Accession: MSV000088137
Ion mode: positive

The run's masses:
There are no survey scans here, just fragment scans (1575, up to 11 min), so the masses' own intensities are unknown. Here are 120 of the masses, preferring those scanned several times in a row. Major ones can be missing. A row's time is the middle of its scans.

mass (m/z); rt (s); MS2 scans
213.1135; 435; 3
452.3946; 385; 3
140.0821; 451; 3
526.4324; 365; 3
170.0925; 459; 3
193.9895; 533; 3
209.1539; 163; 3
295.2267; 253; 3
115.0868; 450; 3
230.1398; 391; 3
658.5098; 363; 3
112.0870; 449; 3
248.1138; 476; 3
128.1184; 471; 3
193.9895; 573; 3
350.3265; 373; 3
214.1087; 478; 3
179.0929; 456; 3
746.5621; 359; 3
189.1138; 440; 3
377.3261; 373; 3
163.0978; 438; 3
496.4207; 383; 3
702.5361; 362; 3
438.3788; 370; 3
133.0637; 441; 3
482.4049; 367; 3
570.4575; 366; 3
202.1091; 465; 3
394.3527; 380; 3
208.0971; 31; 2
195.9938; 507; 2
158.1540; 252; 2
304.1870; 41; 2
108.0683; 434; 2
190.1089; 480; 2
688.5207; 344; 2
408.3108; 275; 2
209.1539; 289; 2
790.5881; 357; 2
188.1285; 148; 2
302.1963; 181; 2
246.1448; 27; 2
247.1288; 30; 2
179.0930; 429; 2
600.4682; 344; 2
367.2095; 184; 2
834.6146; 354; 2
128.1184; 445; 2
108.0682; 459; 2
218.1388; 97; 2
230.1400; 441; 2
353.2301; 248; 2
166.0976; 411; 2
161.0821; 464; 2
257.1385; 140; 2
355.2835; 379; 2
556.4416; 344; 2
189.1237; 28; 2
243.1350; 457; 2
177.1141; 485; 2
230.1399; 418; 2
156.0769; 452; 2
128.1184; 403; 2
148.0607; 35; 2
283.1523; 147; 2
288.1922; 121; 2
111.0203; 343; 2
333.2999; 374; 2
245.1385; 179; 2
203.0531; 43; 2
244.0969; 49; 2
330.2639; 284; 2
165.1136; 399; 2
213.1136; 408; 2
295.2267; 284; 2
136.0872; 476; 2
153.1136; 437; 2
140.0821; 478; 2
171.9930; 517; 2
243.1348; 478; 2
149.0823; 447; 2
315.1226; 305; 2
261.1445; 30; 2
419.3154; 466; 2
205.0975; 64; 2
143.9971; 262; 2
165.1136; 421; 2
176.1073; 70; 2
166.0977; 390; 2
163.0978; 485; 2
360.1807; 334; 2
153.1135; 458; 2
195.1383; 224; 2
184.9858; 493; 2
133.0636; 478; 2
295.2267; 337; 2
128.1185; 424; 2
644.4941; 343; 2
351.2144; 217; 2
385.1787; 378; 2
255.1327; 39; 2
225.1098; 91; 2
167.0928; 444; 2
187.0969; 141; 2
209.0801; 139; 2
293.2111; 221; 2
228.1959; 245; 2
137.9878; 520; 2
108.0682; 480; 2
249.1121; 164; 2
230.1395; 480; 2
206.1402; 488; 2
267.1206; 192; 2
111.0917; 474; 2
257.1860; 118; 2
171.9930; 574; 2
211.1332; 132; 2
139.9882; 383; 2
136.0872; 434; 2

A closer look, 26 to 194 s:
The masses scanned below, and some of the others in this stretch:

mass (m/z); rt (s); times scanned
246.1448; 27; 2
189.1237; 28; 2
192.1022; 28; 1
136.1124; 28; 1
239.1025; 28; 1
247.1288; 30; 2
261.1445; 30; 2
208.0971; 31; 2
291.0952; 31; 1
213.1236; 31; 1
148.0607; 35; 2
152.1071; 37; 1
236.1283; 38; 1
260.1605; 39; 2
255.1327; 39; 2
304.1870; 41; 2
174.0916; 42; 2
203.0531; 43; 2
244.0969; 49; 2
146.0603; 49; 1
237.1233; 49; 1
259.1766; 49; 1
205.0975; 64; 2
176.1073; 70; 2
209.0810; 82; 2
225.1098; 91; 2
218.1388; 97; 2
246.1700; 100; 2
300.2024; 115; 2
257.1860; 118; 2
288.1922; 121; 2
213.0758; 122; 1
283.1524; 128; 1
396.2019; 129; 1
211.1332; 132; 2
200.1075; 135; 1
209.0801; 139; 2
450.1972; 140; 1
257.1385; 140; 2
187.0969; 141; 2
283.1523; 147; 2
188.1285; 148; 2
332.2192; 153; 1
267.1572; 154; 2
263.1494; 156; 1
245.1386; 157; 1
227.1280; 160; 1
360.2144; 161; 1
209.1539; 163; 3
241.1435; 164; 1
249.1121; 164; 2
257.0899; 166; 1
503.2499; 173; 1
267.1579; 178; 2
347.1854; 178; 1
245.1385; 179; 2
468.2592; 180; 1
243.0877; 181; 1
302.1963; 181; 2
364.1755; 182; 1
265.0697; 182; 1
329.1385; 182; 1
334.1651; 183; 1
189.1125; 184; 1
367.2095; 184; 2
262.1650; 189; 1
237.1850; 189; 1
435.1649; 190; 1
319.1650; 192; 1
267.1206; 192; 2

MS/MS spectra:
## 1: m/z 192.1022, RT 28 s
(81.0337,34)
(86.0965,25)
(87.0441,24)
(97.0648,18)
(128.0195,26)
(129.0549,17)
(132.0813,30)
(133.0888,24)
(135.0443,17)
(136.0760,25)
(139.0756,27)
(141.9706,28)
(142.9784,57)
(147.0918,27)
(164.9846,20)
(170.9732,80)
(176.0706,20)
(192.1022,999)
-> Best ion formula, uncertain: C11H14NO2+.

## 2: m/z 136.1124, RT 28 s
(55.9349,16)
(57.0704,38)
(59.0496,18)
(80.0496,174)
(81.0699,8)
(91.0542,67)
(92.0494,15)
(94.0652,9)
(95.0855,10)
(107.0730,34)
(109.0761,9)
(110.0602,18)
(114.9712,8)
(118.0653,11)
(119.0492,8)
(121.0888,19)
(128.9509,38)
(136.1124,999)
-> Composition C9H14N+; not identified further. Estimated probability 0.97.
Assigned peaks:
  57.0704 C4H9+
  80.0496 C5H6N+
  81.0699 C6H9+
  91.0542 C7H7+
  92.0494 C6H6N+
  94.0652 C6H8N+
  95.0855 C7H11+
  107.0730 C7H9N+•
  121.0888 C8H11N+•
  136.1124 precursor

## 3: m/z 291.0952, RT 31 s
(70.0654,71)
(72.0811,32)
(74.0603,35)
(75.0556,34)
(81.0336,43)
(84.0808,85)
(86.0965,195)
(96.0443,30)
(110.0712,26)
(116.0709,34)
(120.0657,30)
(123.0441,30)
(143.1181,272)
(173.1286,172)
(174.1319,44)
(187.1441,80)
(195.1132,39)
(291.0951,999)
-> Composition C12H16N2NaO5+; not identified further. Estimated probability 0.94. Likely class: Carboxylic acids and derivatives. This ion alone may not settle the call.
Assigned peaks:
  70.0654 C4H8N+
  72.0811 C4H10N+
  74.0603 C3H8NO+
  75.0556 C2H7N2O+
  81.0336 C5H5O+
  84.0808 C5H10N+
  86.0965 C5H12N+
  96.0443 C5H6NO+
  116.0709 C5H10NO2+
  120.0657 C4H10NO3+
  123.0441 C7H7O2+
  195.1132 C10H15N2O2+
  291.0951 precursor

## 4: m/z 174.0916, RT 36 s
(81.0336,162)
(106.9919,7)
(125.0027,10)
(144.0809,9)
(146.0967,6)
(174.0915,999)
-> Composition C11H12NO+; not identified further. Estimated probability 0.93.
Assigned peaks:
  81.0336 C5H5O+
  144.0809 C10H10N+
  174.0915 precursor

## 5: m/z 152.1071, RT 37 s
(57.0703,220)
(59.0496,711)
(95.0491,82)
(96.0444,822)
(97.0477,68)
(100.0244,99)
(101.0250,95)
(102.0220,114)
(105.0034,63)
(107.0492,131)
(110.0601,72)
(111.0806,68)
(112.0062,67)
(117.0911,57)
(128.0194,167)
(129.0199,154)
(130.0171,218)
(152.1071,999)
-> Composition C9H14NO+; not identified further. Estimated probability 0.93.
Assigned peaks:
  57.0703 C4H9+
  59.0496 C3H7O+
  95.0491 C6H7O+
  96.0444 C5H6NO+
  107.0492 C7H7O+
  110.0601 C6H8NO+
  111.0806 C7H11O+
  152.1071 precursor

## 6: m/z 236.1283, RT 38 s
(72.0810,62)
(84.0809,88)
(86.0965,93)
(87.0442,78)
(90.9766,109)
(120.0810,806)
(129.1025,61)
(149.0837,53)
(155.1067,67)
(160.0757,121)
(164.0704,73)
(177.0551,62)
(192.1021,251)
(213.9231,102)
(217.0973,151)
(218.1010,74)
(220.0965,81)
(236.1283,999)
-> Likely formula C13H17NO3 ([M+H]+, ion C13H18NO3+). Estimated probability 0.95.
Candidates for C13H17NO3 [M+H]+, with the chance of each:
  Phe-C4:0, CCCC(=O)NC(Cc1ccccc1)C(=O)O 25%
  2-(2-methylpropanoylamino)-3-phenylpropanoic acid, CC(C)C(=O)NC(Cc1ccccc1)C(=O)O 11%
  not listed 64%
Assigned peaks:
  72.0810 C4H10N+
  84.0809 C5H10N+
  86.0965 C5H12N+
  87.0442 C4H7O2+
  120.0810 C8H10N+
  155.1067 C9H15O2+
  160.0757 C10H10NO+
  164.0704 C9H10NO2+
  177.0551 C10H9O3+
  192.1021 C11H14NO2+
  220.0965 C12H14NO3+
  236.1283 precursor

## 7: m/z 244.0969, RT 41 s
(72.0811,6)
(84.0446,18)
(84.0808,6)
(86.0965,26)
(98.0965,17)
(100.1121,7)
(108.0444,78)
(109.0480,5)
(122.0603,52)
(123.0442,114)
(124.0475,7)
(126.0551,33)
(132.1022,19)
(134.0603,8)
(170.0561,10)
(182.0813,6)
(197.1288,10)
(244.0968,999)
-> Likely formula C14H13NO3 ([M+H]+, ion C14H14NO3+). Estimated probability 0.86.
Assigned peaks:
  84.0446 C4H6NO+
  108.0444 C6H6NO+
  122.0603 C7H8NO+
  123.0442 C7H7O2+
  126.0551 C6H8NO2+
  134.0603 C8H8NO+
  244.0968 precursor

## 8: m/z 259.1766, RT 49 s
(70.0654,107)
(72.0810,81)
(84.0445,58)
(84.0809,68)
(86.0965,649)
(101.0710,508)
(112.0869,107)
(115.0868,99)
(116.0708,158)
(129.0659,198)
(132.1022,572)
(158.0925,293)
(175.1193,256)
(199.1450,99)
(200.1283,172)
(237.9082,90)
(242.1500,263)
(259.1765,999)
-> Likely formula C11H22N4O3 ([M+H]+, ion C11H23N4O3+). Estimated probability 0.92. Likely class: Carboxylic acids and derivatives.
Assigned peaks:
  70.0654 C4H8N+
  72.0810 C4H10N+
  84.0445 C4H6NO+
  84.0809 C5H10N+
  86.0965 C5H12N+
  101.0710 C4H9N2O+
  112.0869 C5H10N3+
  115.0868 C5H11N2O+
  116.0708 C5H10NO2+
  129.0659 C5H9N2O2+
  132.1022 C6H14NO2+
  158.0925 C6H12N3O2+
  175.1193 C6H15N4O2+
  199.1450 C10H19N2O2+
  200.1283 C10H18NO3+
  242.1500 C11H20N3O3+
  259.1765 precursor

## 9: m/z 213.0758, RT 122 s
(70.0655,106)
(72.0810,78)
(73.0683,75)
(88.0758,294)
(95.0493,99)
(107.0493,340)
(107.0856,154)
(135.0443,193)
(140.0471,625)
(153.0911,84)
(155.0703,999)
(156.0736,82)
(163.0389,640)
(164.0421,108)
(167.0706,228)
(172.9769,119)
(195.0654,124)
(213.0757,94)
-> Best formula C10H12O5 as [M+H]+; not identified further.
Assigned peaks:
  95.0493 C6H7O+
  107.0493 C7H7O+
  107.0856 C8H11+
  135.0443 C8H7O2+
  140.0471 C7H8O3+•
  155.0703 C8H11O3+
  163.0389 C9H7O3+
  167.0706 C9H11O3+
  195.0654 C10H11O4+
  213.0757 precursor

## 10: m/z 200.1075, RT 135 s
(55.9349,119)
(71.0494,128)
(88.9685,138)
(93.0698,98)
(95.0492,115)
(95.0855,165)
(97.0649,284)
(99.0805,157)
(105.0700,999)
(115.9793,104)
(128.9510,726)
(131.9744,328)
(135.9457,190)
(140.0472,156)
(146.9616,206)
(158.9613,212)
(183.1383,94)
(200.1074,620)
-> Best ion formula, uncertain: C13H14NO+.

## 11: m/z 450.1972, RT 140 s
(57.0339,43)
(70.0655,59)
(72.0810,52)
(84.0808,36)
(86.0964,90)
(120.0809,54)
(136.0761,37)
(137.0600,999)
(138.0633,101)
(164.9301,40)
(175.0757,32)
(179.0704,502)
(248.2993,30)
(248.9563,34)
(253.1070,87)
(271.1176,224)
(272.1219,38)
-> Likely formula C19H28O11 ([M+NH4]+, ion C19H32NO11+). Estimated probability 0.96.
Assigned peaks:
  57.0339 C3H5O+
  137.0600 C8H9O2+
  179.0704 C10H11O3+
  253.1070 C13H17O5+
  271.1176 C13H19O6+

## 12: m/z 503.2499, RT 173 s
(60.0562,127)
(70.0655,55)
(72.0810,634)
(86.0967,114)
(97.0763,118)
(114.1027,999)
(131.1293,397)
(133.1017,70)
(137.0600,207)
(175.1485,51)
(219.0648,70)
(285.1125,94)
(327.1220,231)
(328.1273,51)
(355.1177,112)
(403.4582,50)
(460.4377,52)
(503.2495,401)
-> Likely formula C25H34N4O7 ([M+H]+, ion C25H35N4O7+). Estimated probability 0.94.
Assigned peaks:
  70.0655 C4H8N+
  72.0810 C4H10N+
  86.0967 C5H12N+
  97.0763 C5H9N2+
  114.1027 C5H12N3+
  131.1293 C5H15N4+
  133.1017 C10H13+
  137.0600 C8H9O2+
  175.1485 C13H19+
  219.0648 C12H11O4+
  285.1125 C17H17O4+
  355.1177 C20H19O6+
  503.2495 precursor

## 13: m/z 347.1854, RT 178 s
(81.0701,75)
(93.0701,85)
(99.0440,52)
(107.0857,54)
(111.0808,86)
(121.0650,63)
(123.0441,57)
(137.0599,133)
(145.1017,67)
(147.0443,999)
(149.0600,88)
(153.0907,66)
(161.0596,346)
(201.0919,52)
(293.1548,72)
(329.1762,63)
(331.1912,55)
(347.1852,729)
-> Composition C20H27O5+; not identified further. Estimated probability 1.00.
Assigned peaks:
  81.0701 C6H9+
  93.0701 C7H9+
  99.0440 C5H7O2+
  107.0857 C8H11+
  111.0808 C7H11O+
  121.0650 C8H9O+
  123.0441 C7H7O2+
  137.0599 C8H9O2+
  145.1017 C11H13+
  147.0443 C9H7O2+
  149.0600 C9H9O2+
  153.0907 C9H13O2+
  161.0596 C10H9O2+
  201.0919 C13H13O2+
  293.1548 C20H21O2+
  347.1852 precursor

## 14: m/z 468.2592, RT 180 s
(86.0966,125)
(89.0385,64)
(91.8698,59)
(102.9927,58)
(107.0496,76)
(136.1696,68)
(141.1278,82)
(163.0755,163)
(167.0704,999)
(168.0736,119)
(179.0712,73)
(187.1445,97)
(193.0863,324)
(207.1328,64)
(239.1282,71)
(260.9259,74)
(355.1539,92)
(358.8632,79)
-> Likely formula C24H34O8 ([M+NH4]+, ion C24H38NO8+). Estimated probability 0.94.
Candidates for C24H34O8 [M+NH4]+, with the chance of each:
  COCC(Cc1cc(OC)c(O)c(OC)c1)C(COC)Cc1cc(OC)c(O)c(OC)c1 (in silico) 16%
  not listed 84%
Assigned peaks:
  89.0385 C7H5+
  107.0496 C7H7O+
  141.1278 C9H17O+
  163.0755 C10H11O2+
  167.0704 C9H11O3+
  179.0712 C10H11O3+
  193.0863 C11H13O3+
  239.1282 C13H19O4+
  355.1539 C21H23O5+

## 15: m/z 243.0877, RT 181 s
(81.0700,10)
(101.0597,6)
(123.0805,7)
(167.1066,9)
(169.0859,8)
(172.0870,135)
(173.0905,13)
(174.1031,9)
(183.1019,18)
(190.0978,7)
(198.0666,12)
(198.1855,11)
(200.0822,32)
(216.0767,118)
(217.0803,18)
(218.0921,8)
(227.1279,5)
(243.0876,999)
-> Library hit: lumichrome; C12H10N4O2; [M+H]+; [nH]1c(=O)[nH]c(=O)c2nc3cc(C)c(C)cc3nc12. Belongs to Organoheterocyclic compounds / Pteridines and derivatives.
Assigned peaks:
  172.0870 C10H10N3+
  198.0666 C11H8N3O+
  200.0822 C11H10N3O+
  216.0767 C11H10N3O2+
  243.0876 precursor

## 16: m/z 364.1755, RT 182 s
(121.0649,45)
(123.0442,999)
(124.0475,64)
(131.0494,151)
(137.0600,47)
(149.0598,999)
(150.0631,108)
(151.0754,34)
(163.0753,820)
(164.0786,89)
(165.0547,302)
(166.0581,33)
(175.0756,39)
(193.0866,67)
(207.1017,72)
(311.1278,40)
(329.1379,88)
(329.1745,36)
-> Likely formula C19H22O6 ([M+NH4]+, ion C19H26NO6+). Estimated probability 0.99. Likely class: Diarylheptanoids.
Candidates for C19H22O6 [M+NH4]+, with the chance of each:
  Hirsutanonol, O=C(CCc1ccc(O)c(O)c1)CC(O)CCc1ccc(O)c(O)c1 42%
  1,7-bis(3,4-dihydroxyphenyl)-6-hydroxyheptan-3-one, O=C(CCc1ccc(O)c(O)c1)CCC(O)Cc1ccc(O)c(O)c1 28%
  not listed 30%
Assigned peaks:
  121.0649 C8H9O+
  123.0442 C7H7O2+
  131.0494 C9H7O+
  137.0600 C8H9O2+
  149.0598 C9H9O2+
  163.0753 C10H11O2+
  165.0547 C9H9O3+
  193.0866 C11H13O3+
  207.1017 C12H15O3+
  311.1278 C19H19O4+
  329.1379 C19H21O5+

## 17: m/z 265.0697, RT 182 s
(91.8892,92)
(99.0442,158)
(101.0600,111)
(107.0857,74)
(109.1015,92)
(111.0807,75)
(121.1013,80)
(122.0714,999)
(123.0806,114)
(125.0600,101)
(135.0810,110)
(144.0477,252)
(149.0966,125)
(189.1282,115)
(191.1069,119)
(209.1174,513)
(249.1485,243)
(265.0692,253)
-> Elutes with scan 15, and the two masses fit one molecule, C12H10N4O2, as [M+H]+ there and [M+Na]+ here. That would make the ion C12H10N4NaO2+.

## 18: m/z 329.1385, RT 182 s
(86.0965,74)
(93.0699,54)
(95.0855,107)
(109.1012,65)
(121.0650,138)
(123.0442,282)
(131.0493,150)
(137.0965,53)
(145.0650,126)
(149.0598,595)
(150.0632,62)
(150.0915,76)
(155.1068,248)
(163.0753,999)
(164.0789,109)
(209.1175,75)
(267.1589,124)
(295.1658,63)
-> Elutes with scan 16, and the two masses fit one molecule, C19H22O6, as [M+NH4]+ there and [M+H-H2O]+ here. [M+H-H2O]+ of C19H22O6; a weak lead is Hirsutanonol, O=C(CCc1ccc(O)c(O)c1)CC(O)CCc1ccc(O)c(O)c1 or something close to it. Estimated probability 0.50.
Candidates for C19H22O6 [M+H-H2O]+, with the chance of each:
  Hirsutanonol, O=C(CCc1ccc(O)c(O)c1)CC(O)CCc1ccc(O)c(O)c1 28%
  1,7-bis(3,4-dihydroxyphenyl)-6-hydroxyheptan-3-one, O=C(CCc1ccc(O)c(O)c1)CCC(O)Cc1ccc(O)c(O)c1 6%
  not listed 66%
Assigned peaks:
  93.0699 C7H9+
  95.0855 C7H11+
  109.1012 C8H13+
  121.0650 C8H9O+
  123.0442 C7H7O2+
  131.0493 C9H7O+
  137.0965 C9H13O+
  145.0650 C10H9O+
  149.0598 C9H9O2+
  155.1068 C9H15O2+
  163.0753 C10H11O2+
  209.1175 C12H17O3+

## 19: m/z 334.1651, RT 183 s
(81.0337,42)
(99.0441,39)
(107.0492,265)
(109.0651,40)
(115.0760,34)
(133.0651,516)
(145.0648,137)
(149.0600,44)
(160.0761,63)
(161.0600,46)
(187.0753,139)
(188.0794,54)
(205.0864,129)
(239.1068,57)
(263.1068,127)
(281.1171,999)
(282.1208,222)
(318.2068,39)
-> Likely formula C18H20O5 ([M+NH4]+, ion C18H24NO5+). Estimated probability 0.95.
Assigned peaks:
  81.0337 C5H5O+
  107.0492 C7H7O+
  109.0651 C7H9O+
  133.0651 C9H9O+
  145.0648 C10H9O+
  149.0600 C9H9O2+
  160.0761 C10H10NO+
  161.0600 C10H9O2+
  187.0753 C12H11O2+
  205.0864 C12H13O3+
  239.1068 C16H15O2+
  263.1068 C18H15O2+
  281.1171 C18H17O3+

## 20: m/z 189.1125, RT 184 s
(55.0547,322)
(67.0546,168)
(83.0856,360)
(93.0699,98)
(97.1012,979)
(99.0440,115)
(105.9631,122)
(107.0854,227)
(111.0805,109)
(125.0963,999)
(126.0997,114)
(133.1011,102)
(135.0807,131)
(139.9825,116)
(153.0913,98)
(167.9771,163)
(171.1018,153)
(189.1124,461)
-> Likely formula C9H16O4 ([M+H]+, ion C9H17O4+). Estimated probability 0.95.
Candidates for C9H16O4 [M+H]+, with the chance of each:
  Azelaic acid, O=C(O)CCCCCCCC(=O)O 49%
  3-ethylheptanedioic acid, CCC(CCCC(=O)O)CC(=O)O 3%
  3,4-dimethylheptanedioic acid, CC(CCC(=O)O)C(C)CC(=O)O 3%
  not listed 45%
Assigned peaks:
  55.0547 C4H7+
  67.0546 C5H7+
  83.0856 C6H11+
  93.0699 C7H9+
  97.1012 C7H13+
  99.0440 C5H7O2+
  107.0854 C8H11+
  111.0805 C7H11O+
  125.0963 C8H13O+
  135.0807 C9H11O+
  153.0913 C9H13O2+
  171.1018 C9H15O3+
  189.1124 precursor

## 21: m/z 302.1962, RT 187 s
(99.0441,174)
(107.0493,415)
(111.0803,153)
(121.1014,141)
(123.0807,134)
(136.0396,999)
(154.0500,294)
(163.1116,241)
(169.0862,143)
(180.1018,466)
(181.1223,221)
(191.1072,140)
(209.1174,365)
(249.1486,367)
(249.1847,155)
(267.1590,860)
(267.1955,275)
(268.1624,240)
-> Composition C15H28NO5+; not identified further. Estimated probability 0.98.
Assigned peaks:
  99.0441 C5H7O2+
  107.0493 C7H7O+
  111.0803 C7H11O+
  121.1014 C9H13+
  123.0807 C8H11O+
  154.0500 C7H8NO3+
  163.1116 C11H15O+
  169.0862 C9H13O3+
  181.1223 C11H17O2+
  191.1072 C12H15O2+
  209.1174 C12H17O3+
  249.1486 C15H21O3+
  267.1590 C15H23O4+

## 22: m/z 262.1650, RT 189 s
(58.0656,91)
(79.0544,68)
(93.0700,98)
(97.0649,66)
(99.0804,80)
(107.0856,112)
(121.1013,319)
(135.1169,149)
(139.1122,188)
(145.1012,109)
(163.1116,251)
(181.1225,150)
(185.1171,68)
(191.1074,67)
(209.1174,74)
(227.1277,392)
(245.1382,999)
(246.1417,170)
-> Composition C12H24NO5+; not identified further. Estimated probability 1.00.
Assigned peaks:
  79.0544 C6H7+
  93.0700 C7H9+
  97.0649 C6H9O+
  99.0804 C6H11O+
  107.0856 C8H11+
  121.1013 C9H13+
  135.1169 C10H15+
  139.1122 C9H15O+
  145.1012 C11H13+
  163.1116 C11H15O+
  181.1225 C11H17O2+
  185.1171 C10H17O3+
  191.1074 C12H15O2+
  209.1174 C12H17O3+
  227.1277 C12H19O4+
  245.1382 C12H21O5+

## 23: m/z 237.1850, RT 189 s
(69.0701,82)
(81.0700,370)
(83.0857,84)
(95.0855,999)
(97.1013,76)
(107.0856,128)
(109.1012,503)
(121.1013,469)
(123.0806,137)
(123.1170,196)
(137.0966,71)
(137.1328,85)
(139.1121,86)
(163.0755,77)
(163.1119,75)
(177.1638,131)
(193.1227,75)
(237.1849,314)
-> Likely formula C15H24O2 ([M+H]+, ion C15H25O2+). Estimated probability 0.85.
Assigned peaks:
  69.0701 C5H9+
  81.0700 C6H9+
  83.0857 C6H11+
  95.0855 C7H11+
  97.1013 C7H13+
  107.0856 C8H11+
  109.1012 C8H13+
  121.1013 C9H13+
  123.0806 C8H11O+
  123.1170 C9H15+
  137.0966 C9H13O+
  137.1328 C10H17+
  139.1121 C9H15O+
  163.1119 C11H15O+
  177.1638 C13H21+
  193.1227 C12H17O2+
  237.1849 precursor

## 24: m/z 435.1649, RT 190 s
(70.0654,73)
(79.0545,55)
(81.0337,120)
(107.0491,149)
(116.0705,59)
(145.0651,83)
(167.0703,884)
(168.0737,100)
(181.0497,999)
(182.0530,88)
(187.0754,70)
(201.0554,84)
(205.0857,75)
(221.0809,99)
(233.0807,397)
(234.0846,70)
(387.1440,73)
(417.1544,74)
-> Likely formula C22H26O9 ([M+H]+, ion C22H27O9+). Estimated probability 0.94. Likely class: Furanoid lignans.
Candidates for C22H26O9 [M+H]+, with the chance of each:
  Ciwujiatone, COc1cc(C(=O)C2COC(c3cc(OC)c(O)c(OC)c3)C2CO)cc(OC)c1O 49%
  not listed 51%
Assigned peaks:
  79.0545 C6H7+
  81.0337 C5H5O+
  107.0491 C7H7O+
  145.0651 C10H9O+
  167.0703 C9H11O3+
  181.0497 C9H9O4+
  187.0754 C12H11O2+
  201.0554 C12H9O3+
  205.0857 C12H13O3+
  221.0809 C12H13O4+
  233.0807 C13H13O4+
  387.1440 C21H23O7+
  417.1544 C22H25O8+

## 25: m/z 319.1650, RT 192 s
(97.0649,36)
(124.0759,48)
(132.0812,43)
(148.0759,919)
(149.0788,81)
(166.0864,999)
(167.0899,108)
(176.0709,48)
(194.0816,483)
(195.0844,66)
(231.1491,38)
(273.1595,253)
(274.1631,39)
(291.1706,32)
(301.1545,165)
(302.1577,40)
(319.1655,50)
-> Likely formula C17H22N2O4 ([M+H]+, ion C17H23N2O4+). Estimated probability 0.95.
Assigned peaks:
  124.0759 C7H10NO+
  132.0812 C9H10N+
  148.0759 C9H10NO+
  166.0864 C9H12NO2+
  176.0709 C10H10NO2+
  194.0816 C10H12NO3+
  273.1595 C16H21N2O2+
  301.1545 C17H21N2O3+
  319.1655 precursor

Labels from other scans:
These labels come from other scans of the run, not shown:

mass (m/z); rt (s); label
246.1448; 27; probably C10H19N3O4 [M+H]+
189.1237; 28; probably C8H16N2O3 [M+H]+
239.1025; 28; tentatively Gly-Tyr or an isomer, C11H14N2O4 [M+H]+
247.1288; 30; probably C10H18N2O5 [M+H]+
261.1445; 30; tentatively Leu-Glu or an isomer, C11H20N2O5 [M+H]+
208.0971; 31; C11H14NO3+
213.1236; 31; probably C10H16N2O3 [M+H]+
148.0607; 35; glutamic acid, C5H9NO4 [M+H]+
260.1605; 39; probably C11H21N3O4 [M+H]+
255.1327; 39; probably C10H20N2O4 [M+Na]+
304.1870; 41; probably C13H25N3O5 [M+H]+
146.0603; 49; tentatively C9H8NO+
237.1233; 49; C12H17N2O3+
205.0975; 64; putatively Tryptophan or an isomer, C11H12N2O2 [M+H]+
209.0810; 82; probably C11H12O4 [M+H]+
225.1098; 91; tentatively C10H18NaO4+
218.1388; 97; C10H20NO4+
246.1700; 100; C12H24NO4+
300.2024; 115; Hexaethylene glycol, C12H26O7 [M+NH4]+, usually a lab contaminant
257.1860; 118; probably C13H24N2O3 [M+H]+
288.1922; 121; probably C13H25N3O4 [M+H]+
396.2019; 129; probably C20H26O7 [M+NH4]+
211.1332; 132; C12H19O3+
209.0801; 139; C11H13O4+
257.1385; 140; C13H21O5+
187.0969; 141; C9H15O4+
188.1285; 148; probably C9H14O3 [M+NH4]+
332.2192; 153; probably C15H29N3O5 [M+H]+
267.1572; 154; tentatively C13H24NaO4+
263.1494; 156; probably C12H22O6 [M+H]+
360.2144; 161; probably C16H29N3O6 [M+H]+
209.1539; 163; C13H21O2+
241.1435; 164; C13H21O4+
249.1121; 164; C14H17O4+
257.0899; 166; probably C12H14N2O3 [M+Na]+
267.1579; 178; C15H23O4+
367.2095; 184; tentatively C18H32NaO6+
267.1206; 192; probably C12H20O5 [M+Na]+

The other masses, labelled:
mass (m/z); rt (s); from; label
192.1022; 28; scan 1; tentatively C11H14NO2+
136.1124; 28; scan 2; C9H14N+
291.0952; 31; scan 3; probably C12H16N2NaO5+
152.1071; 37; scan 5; C9H14NO+
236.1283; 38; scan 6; probably C13H17NO3 [M+H]+
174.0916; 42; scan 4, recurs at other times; C11H12NO+ (perhaps background, or a peak's tail)
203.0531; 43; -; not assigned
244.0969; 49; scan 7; probably C14H13NO3 [M+H]+
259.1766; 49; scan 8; probably C11H22N4O3 [M+H]+
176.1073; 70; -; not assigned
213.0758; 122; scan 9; probably C10H12O5 [M+H]+
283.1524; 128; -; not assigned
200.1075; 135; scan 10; tentatively C13H14NO+
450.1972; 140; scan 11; probably C19H28O11 [M+NH4]+
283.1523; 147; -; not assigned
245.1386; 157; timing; probably [M+H-H2O]+ of the molecule that gives 263.1494 (C12H22O6)
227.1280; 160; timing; probably [M+H-2H2O]+ of the molecule that gives 263.1494 (C12H22O6)
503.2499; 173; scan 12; probably C25H34N4O7 [M+H]+
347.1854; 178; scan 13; C20H27O5+
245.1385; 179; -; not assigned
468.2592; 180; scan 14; probably C24H34O8 [M+NH4]+
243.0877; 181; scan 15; putatively lumichrome, C12H10N4O2 [M+H]+
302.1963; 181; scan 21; C15H28NO5+
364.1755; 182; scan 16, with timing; probably [M+NH4]+ of the molecule that gives 329.1385 (tentatively Hirsutanonol or an isomer)
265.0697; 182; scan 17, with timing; probably [M+Na]+ of the molecule that gives 243.0877 (putatively lumichrome)
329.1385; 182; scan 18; tentatively Hirsutanonol or an isomer, C19H22O6 [M+H-H2O]+
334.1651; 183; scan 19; probably C18H20O5 [M+NH4]+
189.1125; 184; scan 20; probably C9H16O4 [M+H]+
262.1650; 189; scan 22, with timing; probably [M+NH4]+ of the molecule that gives 267.1206 (C12H20O5)
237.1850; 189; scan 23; probably C15H24O2 [M+H]+
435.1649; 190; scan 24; probably C22H26O9 [M+H]+
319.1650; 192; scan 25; probably C17H22N2O4 [M+H]+

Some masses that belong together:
- At 156 s, 3 masses probably come from one molecule, C12H22O6: 263.1494 [M+H]+, 245.1386 [M+H-H2O]+ and 227.1280 [M+H-2H2O]+.
- At 181 s, 2 masses probably come from one molecule, putatively lumichrome (C12H10N4O2): 243.0877 [M+H]+ and 265.0697 [M+Na]+.
- At 182 s, 2 masses probably come from one molecule, tentatively Hirsutanonol or an isomer (C19H22O6): 329.1385 [M+H-H2O]+ and 364.1755 [M+NH4]+.
- At 192 s, 2 masses probably come from one molecule, C12H20O5: 267.1206 [M+Na]+ and 262.1650 [M+NH4]+.